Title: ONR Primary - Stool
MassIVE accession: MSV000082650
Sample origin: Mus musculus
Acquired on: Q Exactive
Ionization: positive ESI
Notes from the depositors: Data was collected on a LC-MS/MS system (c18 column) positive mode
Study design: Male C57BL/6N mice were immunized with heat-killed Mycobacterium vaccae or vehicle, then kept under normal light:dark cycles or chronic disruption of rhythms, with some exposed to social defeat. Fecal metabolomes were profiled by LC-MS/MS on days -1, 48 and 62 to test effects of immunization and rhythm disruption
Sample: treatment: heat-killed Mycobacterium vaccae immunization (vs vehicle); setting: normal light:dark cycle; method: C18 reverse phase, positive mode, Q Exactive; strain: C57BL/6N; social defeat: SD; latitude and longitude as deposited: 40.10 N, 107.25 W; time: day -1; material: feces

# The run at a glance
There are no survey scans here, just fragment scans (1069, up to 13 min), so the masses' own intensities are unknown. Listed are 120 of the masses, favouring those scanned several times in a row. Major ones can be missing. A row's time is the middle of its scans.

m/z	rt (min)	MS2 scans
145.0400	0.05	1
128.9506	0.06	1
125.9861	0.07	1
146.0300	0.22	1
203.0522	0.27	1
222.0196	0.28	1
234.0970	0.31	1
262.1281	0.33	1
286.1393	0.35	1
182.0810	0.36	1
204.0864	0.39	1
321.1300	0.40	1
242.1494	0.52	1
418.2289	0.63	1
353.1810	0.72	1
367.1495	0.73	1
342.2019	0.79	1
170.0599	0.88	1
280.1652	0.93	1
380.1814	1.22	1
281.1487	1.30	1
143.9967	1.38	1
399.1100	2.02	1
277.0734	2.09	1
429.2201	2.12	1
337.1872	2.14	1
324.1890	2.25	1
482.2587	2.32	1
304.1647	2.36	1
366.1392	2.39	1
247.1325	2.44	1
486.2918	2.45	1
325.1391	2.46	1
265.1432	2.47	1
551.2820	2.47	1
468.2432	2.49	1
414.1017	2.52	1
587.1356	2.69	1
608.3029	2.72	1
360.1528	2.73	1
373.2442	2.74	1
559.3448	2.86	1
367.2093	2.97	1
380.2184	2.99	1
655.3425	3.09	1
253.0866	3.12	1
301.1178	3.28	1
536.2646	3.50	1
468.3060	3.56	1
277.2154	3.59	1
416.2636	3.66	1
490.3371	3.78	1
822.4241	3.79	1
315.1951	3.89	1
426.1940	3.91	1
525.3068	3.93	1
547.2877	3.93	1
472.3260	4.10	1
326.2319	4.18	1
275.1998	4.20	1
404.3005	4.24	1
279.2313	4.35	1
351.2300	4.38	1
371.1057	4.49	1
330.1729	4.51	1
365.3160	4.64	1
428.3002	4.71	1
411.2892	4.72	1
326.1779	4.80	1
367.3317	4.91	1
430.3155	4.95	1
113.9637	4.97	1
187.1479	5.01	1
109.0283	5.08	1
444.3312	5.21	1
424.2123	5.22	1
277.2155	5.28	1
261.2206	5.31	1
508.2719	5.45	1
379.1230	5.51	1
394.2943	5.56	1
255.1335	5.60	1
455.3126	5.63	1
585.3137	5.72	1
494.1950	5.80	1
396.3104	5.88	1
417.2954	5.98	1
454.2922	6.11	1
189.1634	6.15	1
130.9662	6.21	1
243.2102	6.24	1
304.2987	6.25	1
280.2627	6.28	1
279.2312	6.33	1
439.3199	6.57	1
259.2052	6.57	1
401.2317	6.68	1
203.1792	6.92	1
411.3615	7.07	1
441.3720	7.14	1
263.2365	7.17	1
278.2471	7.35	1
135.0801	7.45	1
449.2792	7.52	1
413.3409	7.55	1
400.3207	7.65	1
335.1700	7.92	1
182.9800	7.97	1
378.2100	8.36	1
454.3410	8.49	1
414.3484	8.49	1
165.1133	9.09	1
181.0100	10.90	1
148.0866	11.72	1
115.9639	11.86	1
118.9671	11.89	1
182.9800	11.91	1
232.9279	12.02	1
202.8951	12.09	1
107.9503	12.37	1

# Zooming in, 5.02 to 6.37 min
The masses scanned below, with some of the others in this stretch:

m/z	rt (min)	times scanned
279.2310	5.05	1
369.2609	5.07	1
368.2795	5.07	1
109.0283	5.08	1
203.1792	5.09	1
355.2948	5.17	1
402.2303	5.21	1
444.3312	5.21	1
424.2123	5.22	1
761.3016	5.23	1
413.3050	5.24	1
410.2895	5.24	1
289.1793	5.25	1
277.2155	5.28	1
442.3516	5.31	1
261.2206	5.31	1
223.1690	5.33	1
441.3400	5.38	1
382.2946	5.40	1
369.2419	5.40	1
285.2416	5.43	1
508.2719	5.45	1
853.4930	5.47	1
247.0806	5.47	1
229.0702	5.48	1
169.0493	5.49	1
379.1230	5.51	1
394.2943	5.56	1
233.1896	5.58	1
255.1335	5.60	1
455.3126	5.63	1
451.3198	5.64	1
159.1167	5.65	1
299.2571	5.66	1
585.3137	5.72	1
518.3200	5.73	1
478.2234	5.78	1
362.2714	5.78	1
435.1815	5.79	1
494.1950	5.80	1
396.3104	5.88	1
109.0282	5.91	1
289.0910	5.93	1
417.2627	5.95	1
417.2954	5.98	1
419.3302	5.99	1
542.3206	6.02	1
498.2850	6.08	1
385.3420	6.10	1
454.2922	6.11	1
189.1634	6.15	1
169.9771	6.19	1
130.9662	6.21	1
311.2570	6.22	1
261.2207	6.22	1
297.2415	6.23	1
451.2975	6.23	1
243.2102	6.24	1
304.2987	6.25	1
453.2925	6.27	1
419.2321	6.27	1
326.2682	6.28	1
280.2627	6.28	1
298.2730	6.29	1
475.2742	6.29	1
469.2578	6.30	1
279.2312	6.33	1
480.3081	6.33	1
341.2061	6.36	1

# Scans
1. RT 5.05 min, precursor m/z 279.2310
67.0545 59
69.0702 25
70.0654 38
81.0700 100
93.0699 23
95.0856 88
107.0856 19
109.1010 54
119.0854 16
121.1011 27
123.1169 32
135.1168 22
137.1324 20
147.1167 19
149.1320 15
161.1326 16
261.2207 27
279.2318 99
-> FA 18:3, C18H30O2, [M+H]+ (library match).
Fragment ions: m/z 279.2318 C18H31O2+ precursor; m/z 261.2207 C18H29O+; m/z 161.1326 C12H17+; m/z 149.1320 C11H17+; m/z 147.1167 C11H15+; m/z 137.1324 C10H17+; m/z 135.1168 C10H15+; m/z 123.1169 C9H15+; m/z 121.1011 C9H13+; m/z 119.0854 C9H11+; m/z 109.1010 C8H13+; m/z 107.0856 C8H11+; m/z 95.0856 C7H11+; m/z 93.0699 C7H9+; m/z 81.0700 C6H9+; m/z 69.0702 C5H9+; m/z 67.0545 C5H7+

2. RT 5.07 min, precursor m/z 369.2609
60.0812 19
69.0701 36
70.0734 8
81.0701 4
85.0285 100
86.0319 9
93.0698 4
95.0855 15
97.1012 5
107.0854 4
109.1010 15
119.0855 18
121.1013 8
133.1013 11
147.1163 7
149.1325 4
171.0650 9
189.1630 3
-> Tentative composition C19H38NaO5+. Estimated probability 0.54.
Fragment ions: m/z 147.1163 C11H15+; m/z 133.1013 C10H13+; m/z 121.1013 C9H13+; m/z 119.0855 C9H11+; m/z 109.1010 C8H13+; m/z 107.0854 C8H11+; m/z 97.1012 C7H13+; m/z 95.0855 C7H11+; m/z 85.0285 C4H5O2+; m/z 81.0701 C6H9+; m/z 69.0701 C5H9+

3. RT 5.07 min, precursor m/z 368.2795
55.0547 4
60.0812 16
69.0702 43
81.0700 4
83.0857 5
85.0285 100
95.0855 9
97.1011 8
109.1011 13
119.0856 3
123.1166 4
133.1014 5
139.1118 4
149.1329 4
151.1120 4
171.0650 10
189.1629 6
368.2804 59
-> [M+H]+ of CAR 14:2, C21H37NO4 (rule-based lipid annotation).
Fragment ions: m/z 368.2804 C21H38NO4+ precursor; m/z 189.1629 C14H21+; m/z 171.0650 C8H11O4+; m/z 149.1329 C11H17+; m/z 133.1014 C10H13+; m/z 109.1011 C8H13+; m/z 97.1011 C7H13+; m/z 95.0855 C7H11+; m/z 85.0285 C4H5O2+; m/z 83.0857 C6H11+; m/z 69.0702 C5H9+; m/z 60.0812 C3H10N+

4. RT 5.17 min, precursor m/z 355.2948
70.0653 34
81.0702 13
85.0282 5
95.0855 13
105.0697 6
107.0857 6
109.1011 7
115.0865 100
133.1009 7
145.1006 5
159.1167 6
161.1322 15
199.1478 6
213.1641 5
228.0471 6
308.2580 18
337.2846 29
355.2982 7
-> C20H39N2O3+; most likely C20H38N2O3 as [M+H]+. No structure assigned. Estimated probability 0.78.
Fragment ions: m/z 355.2982 C20H39N2O3+ precursor; m/z 337.2846 C20H37N2O2+; m/z 308.2580 C19H34NO2+; m/z 161.1322 C12H17+; m/z 159.1167 C12H15+; m/z 145.1006 C11H13+; m/z 133.1009 C10H13+; m/z 115.0865 C5H11N2O+; m/z 109.1011 C8H13+; m/z 107.0857 C8H11+; m/z 105.0697 C8H9+; m/z 95.0855 C7H11+; m/z 85.0282 C4H5O2+; m/z 81.0702 C6H9+; m/z 70.0653 C4H8N+

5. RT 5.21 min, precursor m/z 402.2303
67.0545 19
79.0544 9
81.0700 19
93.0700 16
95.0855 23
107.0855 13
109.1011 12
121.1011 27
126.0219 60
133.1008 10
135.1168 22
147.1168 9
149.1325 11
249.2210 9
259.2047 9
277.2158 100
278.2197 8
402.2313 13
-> A weak lead: FA 18:3;O amide of taurine, C20H35NO5S, [M+H]+. Estimated probability 0.62.
Fragment ions: m/z 402.2313 C20H36NO5S+ precursor; m/z 277.2158 C18H29O2+; m/z 259.2047 C18H27O+; m/z 249.2210 C17H29O+; m/z 149.1325 C11H17+; m/z 147.1168 C11H15+; m/z 135.1168 C10H15+; m/z 133.1008 C10H13+; m/z 126.0219 C2H8NO3S+; m/z 121.1011 C9H13+; m/z 109.1011 C8H13+; m/z 107.0855 C8H11+; m/z 95.0855 C7H11+; m/z 93.0700 C7H9+; m/z 81.0700 C6H9+; m/z 79.0544 C6H7+; m/z 67.0545 C5H7+

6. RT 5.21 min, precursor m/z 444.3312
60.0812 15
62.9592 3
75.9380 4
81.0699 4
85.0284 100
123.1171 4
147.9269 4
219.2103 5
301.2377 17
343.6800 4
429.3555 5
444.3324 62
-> Level 3: CAR 17:1;O2 | C24H45NO6 | [M+H]+.
Fragment ions: m/z 444.3324 C24H46NO6+ precursor; m/z 301.2377 C17H33O4+; m/z 219.2103 C16H27+; m/z 85.0284 C4H5O2+; m/z 60.0812 C3H10N+

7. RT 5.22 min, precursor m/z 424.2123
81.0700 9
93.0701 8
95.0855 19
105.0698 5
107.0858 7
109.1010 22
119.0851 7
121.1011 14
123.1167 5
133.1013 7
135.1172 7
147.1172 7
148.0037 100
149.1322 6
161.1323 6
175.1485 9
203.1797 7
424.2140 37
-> Appears at about the same time as scan 5, and together they fit one molecule, C20H35NO5S, as [M+H]+ there and [M+Na]+ here. That would make the ion C20H35NNaO5S+.
Fragment ions: m/z 424.2140 C20H35NNaO5S+ precursor; m/z 203.1797 C15H23+; m/z 175.1485 C13H19+; m/z 161.1323 C12H17+; m/z 149.1322 C11H17+; m/z 147.1172 C11H15+; m/z 135.1172 C10H15+; m/z 133.1013 C10H13+; m/z 123.1167 C9H15+; m/z 121.1011 C9H13+; m/z 119.0851 C9H11+; m/z 109.1010 C8H13+; m/z 107.0858 C8H11+; m/z 105.0698 C8H9+; m/z 95.0855 C7H11+; m/z 93.0701 C7H9+; m/z 81.0700 C6H9+

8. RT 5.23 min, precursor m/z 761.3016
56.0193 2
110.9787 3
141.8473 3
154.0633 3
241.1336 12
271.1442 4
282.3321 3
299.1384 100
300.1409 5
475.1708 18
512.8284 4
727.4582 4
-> [M+H]+ of C39H44N4O12; a weak lead is Bilirubin glucuronide, C=CC1=C(C)C(=Cc2[nH]c(Cc3[nH]c(C=C4NC(=O)C(C)=C4C=C)c(C)c3CCC(=O)O)c(CCC(=O)OC3OC(C(=O)O)C(O)C(O)C3O)c2C)NC1=O or something close to it. Estimated probability 0.52.
Ranked candidates for C39H44N4O12 [M+H]+: Bilirubin glucuronide, C=CC1=C(C)C(=Cc2[nH]c(Cc3[nH]c(C=C4NC(=O)C(C)=C4C=C)c(C)c3CCC(=O)O)c(CCC(=O)OC3OC(C(=O)O)C(O)C(O)C3O)c2C)NC1=O 0.23; mono(glucosyluronic acid)bilirubin, C=CC1=C(C)C(=Cc2[nH]c(Cc3[nH]c(C=C4NC(=O)C(C)=C4C=C)c(C)c3CCC(=O)OC3OC(C(=O)O)C(O)C(O)C3O)c(CCC(=O)O)c2C)NC1=O 0.21; C=CC1=C(C)C(=Cc2[nH]c(Cc3[nH]c(C=C4NC(=O)C(C)=C4C=C)c(C)c3CCC(=O)O)c(CCC(=O)OC3C(O)C(O)OC(C(=O)O)C3O)c2C)NC1=O 0.03; C=CC1=C(C)C(=Cc2[nH]c(Cc3[nH]c(C=C4NC(=O)C(C)=C4C=C)c(C)c3CCC(=O)O)c(CCC(=O)OC3C(O)OC(C(=O)O)C(O)C3O)c2C)NC1=O 0.03; not listed 0.50
Fragment ions: m/z 475.1708 C23H27N2O9+; m/z 299.1384 C17H19N2O3+; m/z 271.1442 C16H19N2O2+; m/z 241.1336 C15H17N2O+

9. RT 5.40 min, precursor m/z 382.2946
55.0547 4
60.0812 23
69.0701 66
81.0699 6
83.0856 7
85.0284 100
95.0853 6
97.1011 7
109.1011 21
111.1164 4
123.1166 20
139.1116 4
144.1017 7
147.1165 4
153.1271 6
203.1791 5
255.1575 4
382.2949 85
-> Fragments are those of a acylcarnitine. Mass fits CAR 15:2, C22H39NO4, as [M+H]+. Double-bond position and branching are not determined.
Fragment ions: m/z 382.2949 C22H40NO4+ precursor; m/z 203.1791 C15H23+; m/z 153.1271 C10H17O+; m/z 144.1017 C7H14NO2+; m/z 139.1116 C9H15O+; m/z 123.1166 C9H15+; m/z 109.1011 C8H13+; m/z 97.1011 C7H13+; m/z 95.0853 C7H11+; m/z 85.0284 C4H5O2+; m/z 83.0856 C6H11+; m/z 81.0699 C6H9+; m/z 69.0701 C5H9+; m/z 60.0812 C3H10N+

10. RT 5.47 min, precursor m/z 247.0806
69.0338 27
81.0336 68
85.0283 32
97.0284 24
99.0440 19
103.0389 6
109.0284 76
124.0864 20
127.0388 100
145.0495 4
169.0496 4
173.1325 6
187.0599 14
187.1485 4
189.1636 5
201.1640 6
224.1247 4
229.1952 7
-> Composition C10H15O7+; not identified further. Estimated probability 1.00.
Ranked candidates: CC(=O)OC1C2COC(O2)C(OC(C)=O)C1O as [M+H]+ 0.09; cellulose acetate, CC(=O)OCC1OC(O)C(OC(C)=O)C(O)C1O as [M+H-H2O]+ 0.05; CC(=O)OC1C2OCC(O2)C(O)C1OC(C)=O as [M+H]+ 0.04; CC(=O)OCC1OC(O)(COC(C)=O)C(O)C1O as [M+H-H2O]+ 0.04; not listed 0.78
Fragment ions: m/z 187.0599 C8H11O5+; m/z 169.0496 C8H9O4+; m/z 145.0495 C6H9O4+; m/z 127.0388 C6H7O3+; m/z 109.0284 C6H5O2+; m/z 103.0389 C4H7O3+; m/z 99.0440 C5H7O2+; m/z 97.0284 C5H5O2+; m/z 85.0283 C4H5O2+; m/z 81.0336 C5H5O+; m/z 69.0338 C4H5O+

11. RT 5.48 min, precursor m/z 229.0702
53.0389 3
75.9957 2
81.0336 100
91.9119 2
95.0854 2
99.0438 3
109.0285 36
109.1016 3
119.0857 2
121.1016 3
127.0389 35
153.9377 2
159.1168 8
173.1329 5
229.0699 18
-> Composition C10H13O6+; not identified further. Estimated probability 1.00.
Fragment ions: m/z 229.0699 C10H13O6+ precursor; m/z 127.0389 C6H7O3+; m/z 109.0285 C6H5O2+; m/z 81.0336 C5H5O+

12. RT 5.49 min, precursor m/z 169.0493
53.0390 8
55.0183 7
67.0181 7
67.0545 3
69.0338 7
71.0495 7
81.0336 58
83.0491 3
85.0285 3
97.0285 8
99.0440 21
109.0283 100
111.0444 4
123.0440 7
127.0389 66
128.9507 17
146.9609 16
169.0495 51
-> Composition C8H9O4+; not identified further. Estimated probability 0.99.
Fragment ions: m/z 169.0495 C8H9O4+ precursor; m/z 127.0389 C6H7O3+; m/z 123.0440 C7H7O2+; m/z 109.0283 C6H5O2+; m/z 99.0440 C5H7O2+; m/z 97.0285 C5H5O2+; m/z 81.0336 C5H5O+; m/z 71.0495 C4H7O+; m/z 69.0338 C4H5O+; m/z 67.0181 C4H3O+; m/z 55.0183 C3H3O+; m/z 53.0390 C4H5+

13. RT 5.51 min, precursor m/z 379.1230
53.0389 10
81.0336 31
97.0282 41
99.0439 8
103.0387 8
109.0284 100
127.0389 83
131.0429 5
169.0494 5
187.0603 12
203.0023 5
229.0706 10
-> Composition C15H23O11+; not identified further. Estimated probability 1.00.
Fragment ions: m/z 229.0706 C10H13O6+; m/z 187.0603 C8H11O5+; m/z 169.0494 C8H9O4+; m/z 127.0389 C6H7O3+; m/z 109.0284 C6H5O2+; m/z 103.0387 C4H7O3+; m/z 99.0439 C5H7O2+; m/z 97.0282 C5H5O2+; m/z 81.0336 C5H5O+; m/z 53.0389 C4H5+

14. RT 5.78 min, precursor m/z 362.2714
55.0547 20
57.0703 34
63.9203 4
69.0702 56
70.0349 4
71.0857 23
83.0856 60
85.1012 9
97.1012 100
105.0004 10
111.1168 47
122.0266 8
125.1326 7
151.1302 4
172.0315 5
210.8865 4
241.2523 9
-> Composition C19H40NO3S+; not identified further. Estimated probability 0.99.
Fragment ions: m/z 241.2523 C16H33O+; m/z 125.1326 C9H17+; m/z 122.0266 C3H8NO2S+; m/z 111.1168 C8H15+; m/z 105.0004 C3H5O2S+; m/z 97.1012 C7H13+; m/z 85.1012 C6H13+; m/z 83.0856 C6H11+; m/z 71.0857 C5H11+; m/z 69.0702 C5H9+; m/z 57.0703 C4H9+; m/z 55.0547 C4H7+

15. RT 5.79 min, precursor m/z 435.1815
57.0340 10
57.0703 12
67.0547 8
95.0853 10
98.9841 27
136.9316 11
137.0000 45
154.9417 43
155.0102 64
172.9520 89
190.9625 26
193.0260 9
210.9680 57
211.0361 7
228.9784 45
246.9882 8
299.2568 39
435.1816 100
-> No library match. No confident formula. By mass alone: 95.0853 C7H11+, 67.0547 C5H7+, 57.0703 C4H9+, 57.0340 C3H5O+.

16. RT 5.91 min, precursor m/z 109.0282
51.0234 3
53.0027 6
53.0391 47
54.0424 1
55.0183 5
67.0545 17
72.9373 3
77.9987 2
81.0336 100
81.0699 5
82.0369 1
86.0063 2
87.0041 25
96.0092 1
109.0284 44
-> Composition C6H5O2+; not identified further. Estimated probability 1.00.
Ranked candidates: 1,4-benzoquinone, O=C1C=CC(=O)C=C1 as [M+H]+ 0.27; 5-Hydroxymethyl-2-furancarboxaldehyde, O=Cc1ccc(CO)o1 as [M+H-H2O]+ 0.10; 1,2-Benzoquinone, O=C1C=CC=CC1=O as [M+H]+ 0.06; not listed 0.57
Fragment ions: m/z 109.0284 C6H5O2+ precursor; m/z 81.0336 C5H5O+; m/z 55.0183 C3H3O+; m/z 53.0391 C4H5+; m/z 53.0027 C3HO+

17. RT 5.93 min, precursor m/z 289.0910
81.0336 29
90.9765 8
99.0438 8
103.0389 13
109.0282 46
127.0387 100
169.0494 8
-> Composition C12H17O8+; not identified further. Estimated probability 1.00.
Fragment ions: m/z 169.0494 C8H9O4+; m/z 127.0387 C6H7O3+; m/z 109.0282 C6H5O2+; m/z 103.0389 C4H7O3+; m/z 99.0438 C5H7O2+; m/z 81.0336 C5H5O+

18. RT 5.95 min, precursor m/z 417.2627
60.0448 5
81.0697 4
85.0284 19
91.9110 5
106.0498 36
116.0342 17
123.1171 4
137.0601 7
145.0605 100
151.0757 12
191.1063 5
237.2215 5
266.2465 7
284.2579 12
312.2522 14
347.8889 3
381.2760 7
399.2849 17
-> Composition C25H37O5+; not identified further. This scan alone may not settle the call. Some main peaks are unassigned, so the spectrum may be mixed.

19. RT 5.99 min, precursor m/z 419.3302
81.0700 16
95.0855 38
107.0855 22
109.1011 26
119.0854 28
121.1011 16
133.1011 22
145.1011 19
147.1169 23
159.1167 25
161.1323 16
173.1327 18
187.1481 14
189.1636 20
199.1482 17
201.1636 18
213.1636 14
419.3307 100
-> Tentative composition C30H43O+. Estimated probability 0.76.
Fragment ions: m/z 419.3307 C30H43O+ precursor; m/z 213.1636 C16H21+; m/z 201.1636 C15H21+; m/z 199.1482 C15H19+; m/z 189.1636 C14H21+; m/z 187.1481 C14H19+; m/z 173.1327 C13H17+; m/z 161.1323 C12H17+; m/z 159.1167 C12H15+; m/z 147.1169 C11H15+; m/z 145.1011 C11H13+; m/z 133.1011 C10H13+; m/z 121.1011 C9H13+; m/z 119.0854 C9H11+; m/z 109.1011 C8H13+; m/z 107.0855 C8H11+; m/z 95.0855 C7H11+; m/z 81.0700 C6H9+

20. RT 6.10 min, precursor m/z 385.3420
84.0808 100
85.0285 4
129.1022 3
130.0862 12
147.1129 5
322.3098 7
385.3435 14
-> C22H45N2O3+; most likely C22H44N2O3 as [M+H]+. No structure assigned. Estimated probability 0.99. Class: Carboxylic acids and derivatives.
Ranked candidates for C22H44N2O3 [M+H]+: 2-amino-6-(hexadecanoylamino)hexanoic acid, CCCCCCCCCCCCCCCC(=O)NCCCCC(N)C(=O)O 0.18; Lys-C16:0, CCCCCCCCCCCCCCCC(=O)NC(CCCCN)C(=O)O 0.12; not listed 0.70
Fragment ions: m/z 385.3435 C22H45N2O3+ precursor; m/z 322.3098 C21H40NO+; m/z 147.1129 C6H15N2O2+; m/z 130.0862 C6H12NO2+; m/z 85.0285 C4H5O2+; m/z 84.0808 C5H10N+

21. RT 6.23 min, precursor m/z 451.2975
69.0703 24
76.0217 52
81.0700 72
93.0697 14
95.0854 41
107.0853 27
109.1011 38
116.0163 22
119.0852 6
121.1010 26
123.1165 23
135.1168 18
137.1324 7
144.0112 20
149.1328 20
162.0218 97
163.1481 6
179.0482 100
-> Tentative composition C25H43N2O3S+. Estimated probability 0.79.
Fragment ions: m/z 163.1481 C12H19+; m/z 162.0218 C5H8NO3S+; m/z 149.1328 C11H17+; m/z 144.0112 C5H6NO2S+; m/z 137.1324 C10H17+; m/z 135.1168 C10H15+; m/z 123.1165 C9H15+; m/z 121.1010 C9H13+; m/z 119.0852 C9H11+; m/z 116.0163 C4H6NOS+; m/z 109.1011 C8H13+; m/z 107.0853 C8H11+; m/z 95.0854 C7H11+; m/z 93.0697 C7H9+; m/z 81.0700 C6H9+; m/z 76.0217 C2H6NS+; m/z 69.0703 C5H9+

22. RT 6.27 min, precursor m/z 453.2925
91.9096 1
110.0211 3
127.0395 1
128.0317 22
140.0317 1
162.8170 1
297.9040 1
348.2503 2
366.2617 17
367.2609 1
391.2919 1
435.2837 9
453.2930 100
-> C22H42N2NaO6+; most likely C22H42N2O6 as [M+Na]+. No structure assigned. Estimated probability 1.00.
Ranked candidates for C22H42N2O6 [M+Na]+: N-3-hydroxy-13-methyl-hexadecanoyl glycyl-serine, CC(C)CCCCCCCCCCCC(O)CC(=O)NCC(=O)NC(CO)C(=O)O 0.44; CCCCCCCCCCCCCCC(O)CC(=O)NCC(=O)NC(CO)C(=O)O (in silico) 0.05; not listed 0.51
Fragment ions: m/z 453.2930 C22H42N2NaO6+ precursor; m/z 435.2837 C22H40N2NaO5+; m/z 391.2919 C21H40N2NaO3+; m/z 366.2617 C19H37NNaO4+; m/z 348.2503 C19H35NNaO3+; m/z 140.0317 C4H7NNaO3+; m/z 128.0317 C3H7NNaO3+; m/z 110.0211 C3H5NNaO2+

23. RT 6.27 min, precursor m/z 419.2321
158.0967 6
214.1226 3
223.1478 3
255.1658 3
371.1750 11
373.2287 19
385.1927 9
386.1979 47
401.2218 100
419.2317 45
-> Composition C26H31N2O3+; not identified further. Estimated probability 0.95.
Fragment ions: m/z 419.2317 C26H31N2O3+ precursor; m/z 401.2218 C26H29N2O2+; m/z 386.1979 C25H26N2O2+•; m/z 373.2287 C25H29N2O+; m/z 371.1750 C24H23N2O2+; m/z 158.0967 C11H12N+

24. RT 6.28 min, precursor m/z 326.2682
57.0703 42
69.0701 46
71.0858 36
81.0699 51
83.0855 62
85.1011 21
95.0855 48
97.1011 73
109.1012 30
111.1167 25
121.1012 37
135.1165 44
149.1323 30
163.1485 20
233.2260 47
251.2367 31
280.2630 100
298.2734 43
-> Composition C19H36NO3+; not identified further. Estimated probability 1.00.
Fragment ions: m/z 298.2734 C18H36NO2+; m/z 280.2630 C18H34NO+; m/z 251.2367 C17H31O+; m/z 233.2260 C17H29+; m/z 163.1485 C12H19+; m/z 149.1323 C11H17+; m/z 135.1165 C10H15+; m/z 121.1012 C9H13+; m/z 111.1167 C8H15+; m/z 109.1012 C8H13+; m/z 97.1011 C7H13+; m/z 95.0855 C7H11+; m/z 85.1011 C6H13+; m/z 83.0855 C6H11+; m/z 81.0699 C6H9+; m/z 71.0858 C5H11+; m/z 69.0701 C5H9+; m/z 57.0703 C4H9+

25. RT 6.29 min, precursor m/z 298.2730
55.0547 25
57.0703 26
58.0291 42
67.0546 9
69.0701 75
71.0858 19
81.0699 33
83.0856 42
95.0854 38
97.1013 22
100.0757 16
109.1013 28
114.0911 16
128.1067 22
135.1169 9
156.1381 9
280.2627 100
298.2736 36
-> Composition C18H36NO2+; not identified further. Estimated probability 0.99.
Fragment ions: m/z 298.2736 C18H36NO2+ precursor; m/z 280.2627 C18H34NO+; m/z 156.1381 C9H18NO+; m/z 135.1169 C10H15+; m/z 128.1067 C7H14NO+; m/z 114.0911 C6H12NO+; m/z 109.1013 C8H13+; m/z 100.0757 C5H10NO+; m/z 97.1013 C7H13+; m/z 95.0854 C7H11+; m/z 83.0856 C6H11+; m/z 81.0699 C6H9+; m/z 71.0858 C5H11+; m/z 69.0701 C5H9+; m/z 67.0546 C5H7+; m/z 58.0291 C2H4NO+; m/z 57.0703 C4H9+; m/z 55.0547 C4H7+

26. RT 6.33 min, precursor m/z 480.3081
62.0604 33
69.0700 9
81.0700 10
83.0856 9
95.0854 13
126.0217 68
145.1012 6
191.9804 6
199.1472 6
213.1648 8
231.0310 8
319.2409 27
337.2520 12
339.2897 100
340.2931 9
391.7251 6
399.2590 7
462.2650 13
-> Fragments are those of a lysophosphatidylethanolamine. Mass fits LPE 18:1, C23H46NO7P, as [M+H]+. Double-bond position and branching are not determined.
Fragment ions: m/z 339.2897 C21H39O3+; m/z 319.2409 C17H36O3P+; m/z 199.1472 C15H19+; m/z 145.1012 C11H13+; m/z 95.0854 C7H11+; m/z 83.0856 C6H11+; m/z 81.0700 C6H9+; m/z 69.0700 C5H9+; m/z 62.0604 C2H8NO+

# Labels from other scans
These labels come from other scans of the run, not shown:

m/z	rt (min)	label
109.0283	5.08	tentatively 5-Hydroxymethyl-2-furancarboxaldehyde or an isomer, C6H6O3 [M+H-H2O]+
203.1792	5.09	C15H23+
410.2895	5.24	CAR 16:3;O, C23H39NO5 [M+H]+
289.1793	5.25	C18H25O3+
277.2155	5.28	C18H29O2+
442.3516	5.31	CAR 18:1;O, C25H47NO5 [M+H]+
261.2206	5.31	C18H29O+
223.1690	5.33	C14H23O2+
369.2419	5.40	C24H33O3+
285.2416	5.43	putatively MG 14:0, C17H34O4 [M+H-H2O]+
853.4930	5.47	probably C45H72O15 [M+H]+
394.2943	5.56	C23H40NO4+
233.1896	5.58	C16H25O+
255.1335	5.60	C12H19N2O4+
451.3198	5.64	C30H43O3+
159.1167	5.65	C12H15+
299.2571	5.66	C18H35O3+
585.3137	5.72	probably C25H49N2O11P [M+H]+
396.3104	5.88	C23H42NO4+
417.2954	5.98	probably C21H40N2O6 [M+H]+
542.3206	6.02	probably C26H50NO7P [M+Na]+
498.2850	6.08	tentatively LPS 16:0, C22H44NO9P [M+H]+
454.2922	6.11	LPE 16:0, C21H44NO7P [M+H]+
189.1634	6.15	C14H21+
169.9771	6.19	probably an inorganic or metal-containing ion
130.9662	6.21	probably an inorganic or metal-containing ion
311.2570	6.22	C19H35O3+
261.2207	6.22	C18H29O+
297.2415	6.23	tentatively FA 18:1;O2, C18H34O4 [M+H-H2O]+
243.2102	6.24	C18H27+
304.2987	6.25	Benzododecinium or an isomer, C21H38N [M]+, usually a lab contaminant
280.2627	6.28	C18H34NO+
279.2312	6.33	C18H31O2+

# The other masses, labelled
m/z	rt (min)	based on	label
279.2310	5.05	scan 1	putatively FA 18:3, C18H30O2 [M+H]+
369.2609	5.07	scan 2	tentatively C19H38NaO5+
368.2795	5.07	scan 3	CAR 14:2, C21H37NO4 [M+H]+
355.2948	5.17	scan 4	probably C20H38N2O3 [M+H]+
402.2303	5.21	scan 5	tentatively FA 18:3;O amide of taurine, C20H35NO5S [M+H]+
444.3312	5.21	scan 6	CAR 17:1;O2, C24H45NO6 [M+H]+
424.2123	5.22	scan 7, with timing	probably [M+Na]+ of the molecule that gives 402.2303 (tentatively FA 18:3;O amide of taurine)
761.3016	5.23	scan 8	tentatively Bilirubin glucuronide or an isomer, C39H44N4O12 [M+H]+
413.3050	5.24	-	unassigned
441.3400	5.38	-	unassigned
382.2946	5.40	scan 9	CAR 15:2, C22H39NO4 [M+H]+
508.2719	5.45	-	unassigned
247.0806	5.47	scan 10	C10H15O7+
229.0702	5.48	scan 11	C10H13O6+
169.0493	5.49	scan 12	C8H9O4+
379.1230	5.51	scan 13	C15H23O11+
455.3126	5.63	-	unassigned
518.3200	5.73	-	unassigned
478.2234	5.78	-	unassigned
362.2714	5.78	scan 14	C19H40NO3S+
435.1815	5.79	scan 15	unassigned
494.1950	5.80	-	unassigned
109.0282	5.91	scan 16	C6H5O2+
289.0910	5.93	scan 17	C12H17O8+
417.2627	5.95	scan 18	probably C25H37O5+ (the spectrum may be mixed)
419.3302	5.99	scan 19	tentatively C30H43O+
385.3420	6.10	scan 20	probably C22H44N2O3 [M+H]+
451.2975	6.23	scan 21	tentatively C25H43N2O3S+
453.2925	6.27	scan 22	probably C22H42N2O6 [M+Na]+
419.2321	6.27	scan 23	C26H31N2O3+
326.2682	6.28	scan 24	C19H36NO3+
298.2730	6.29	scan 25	C18H36NO2+
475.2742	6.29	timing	probably [M+2Na-H]+ of the molecule that gives 453.2925 (C22H42N2O6)
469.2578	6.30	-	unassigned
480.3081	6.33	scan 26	LPE 18:1, C23H46NO7P [M+H]+
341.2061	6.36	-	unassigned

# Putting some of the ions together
- At 5.21 min, 2 masses probably come from one molecule, tentatively FA 18:3;O amide of taurine (C20H35NO5S): 402.2303 [M+H]+ and 424.2123 [M+Na]+.
- At 6.27 min, 2 masses probably come from one molecule, C22H42N2O6: 453.2925 [M+Na]+ and 475.2742 [M+2Na-H]+.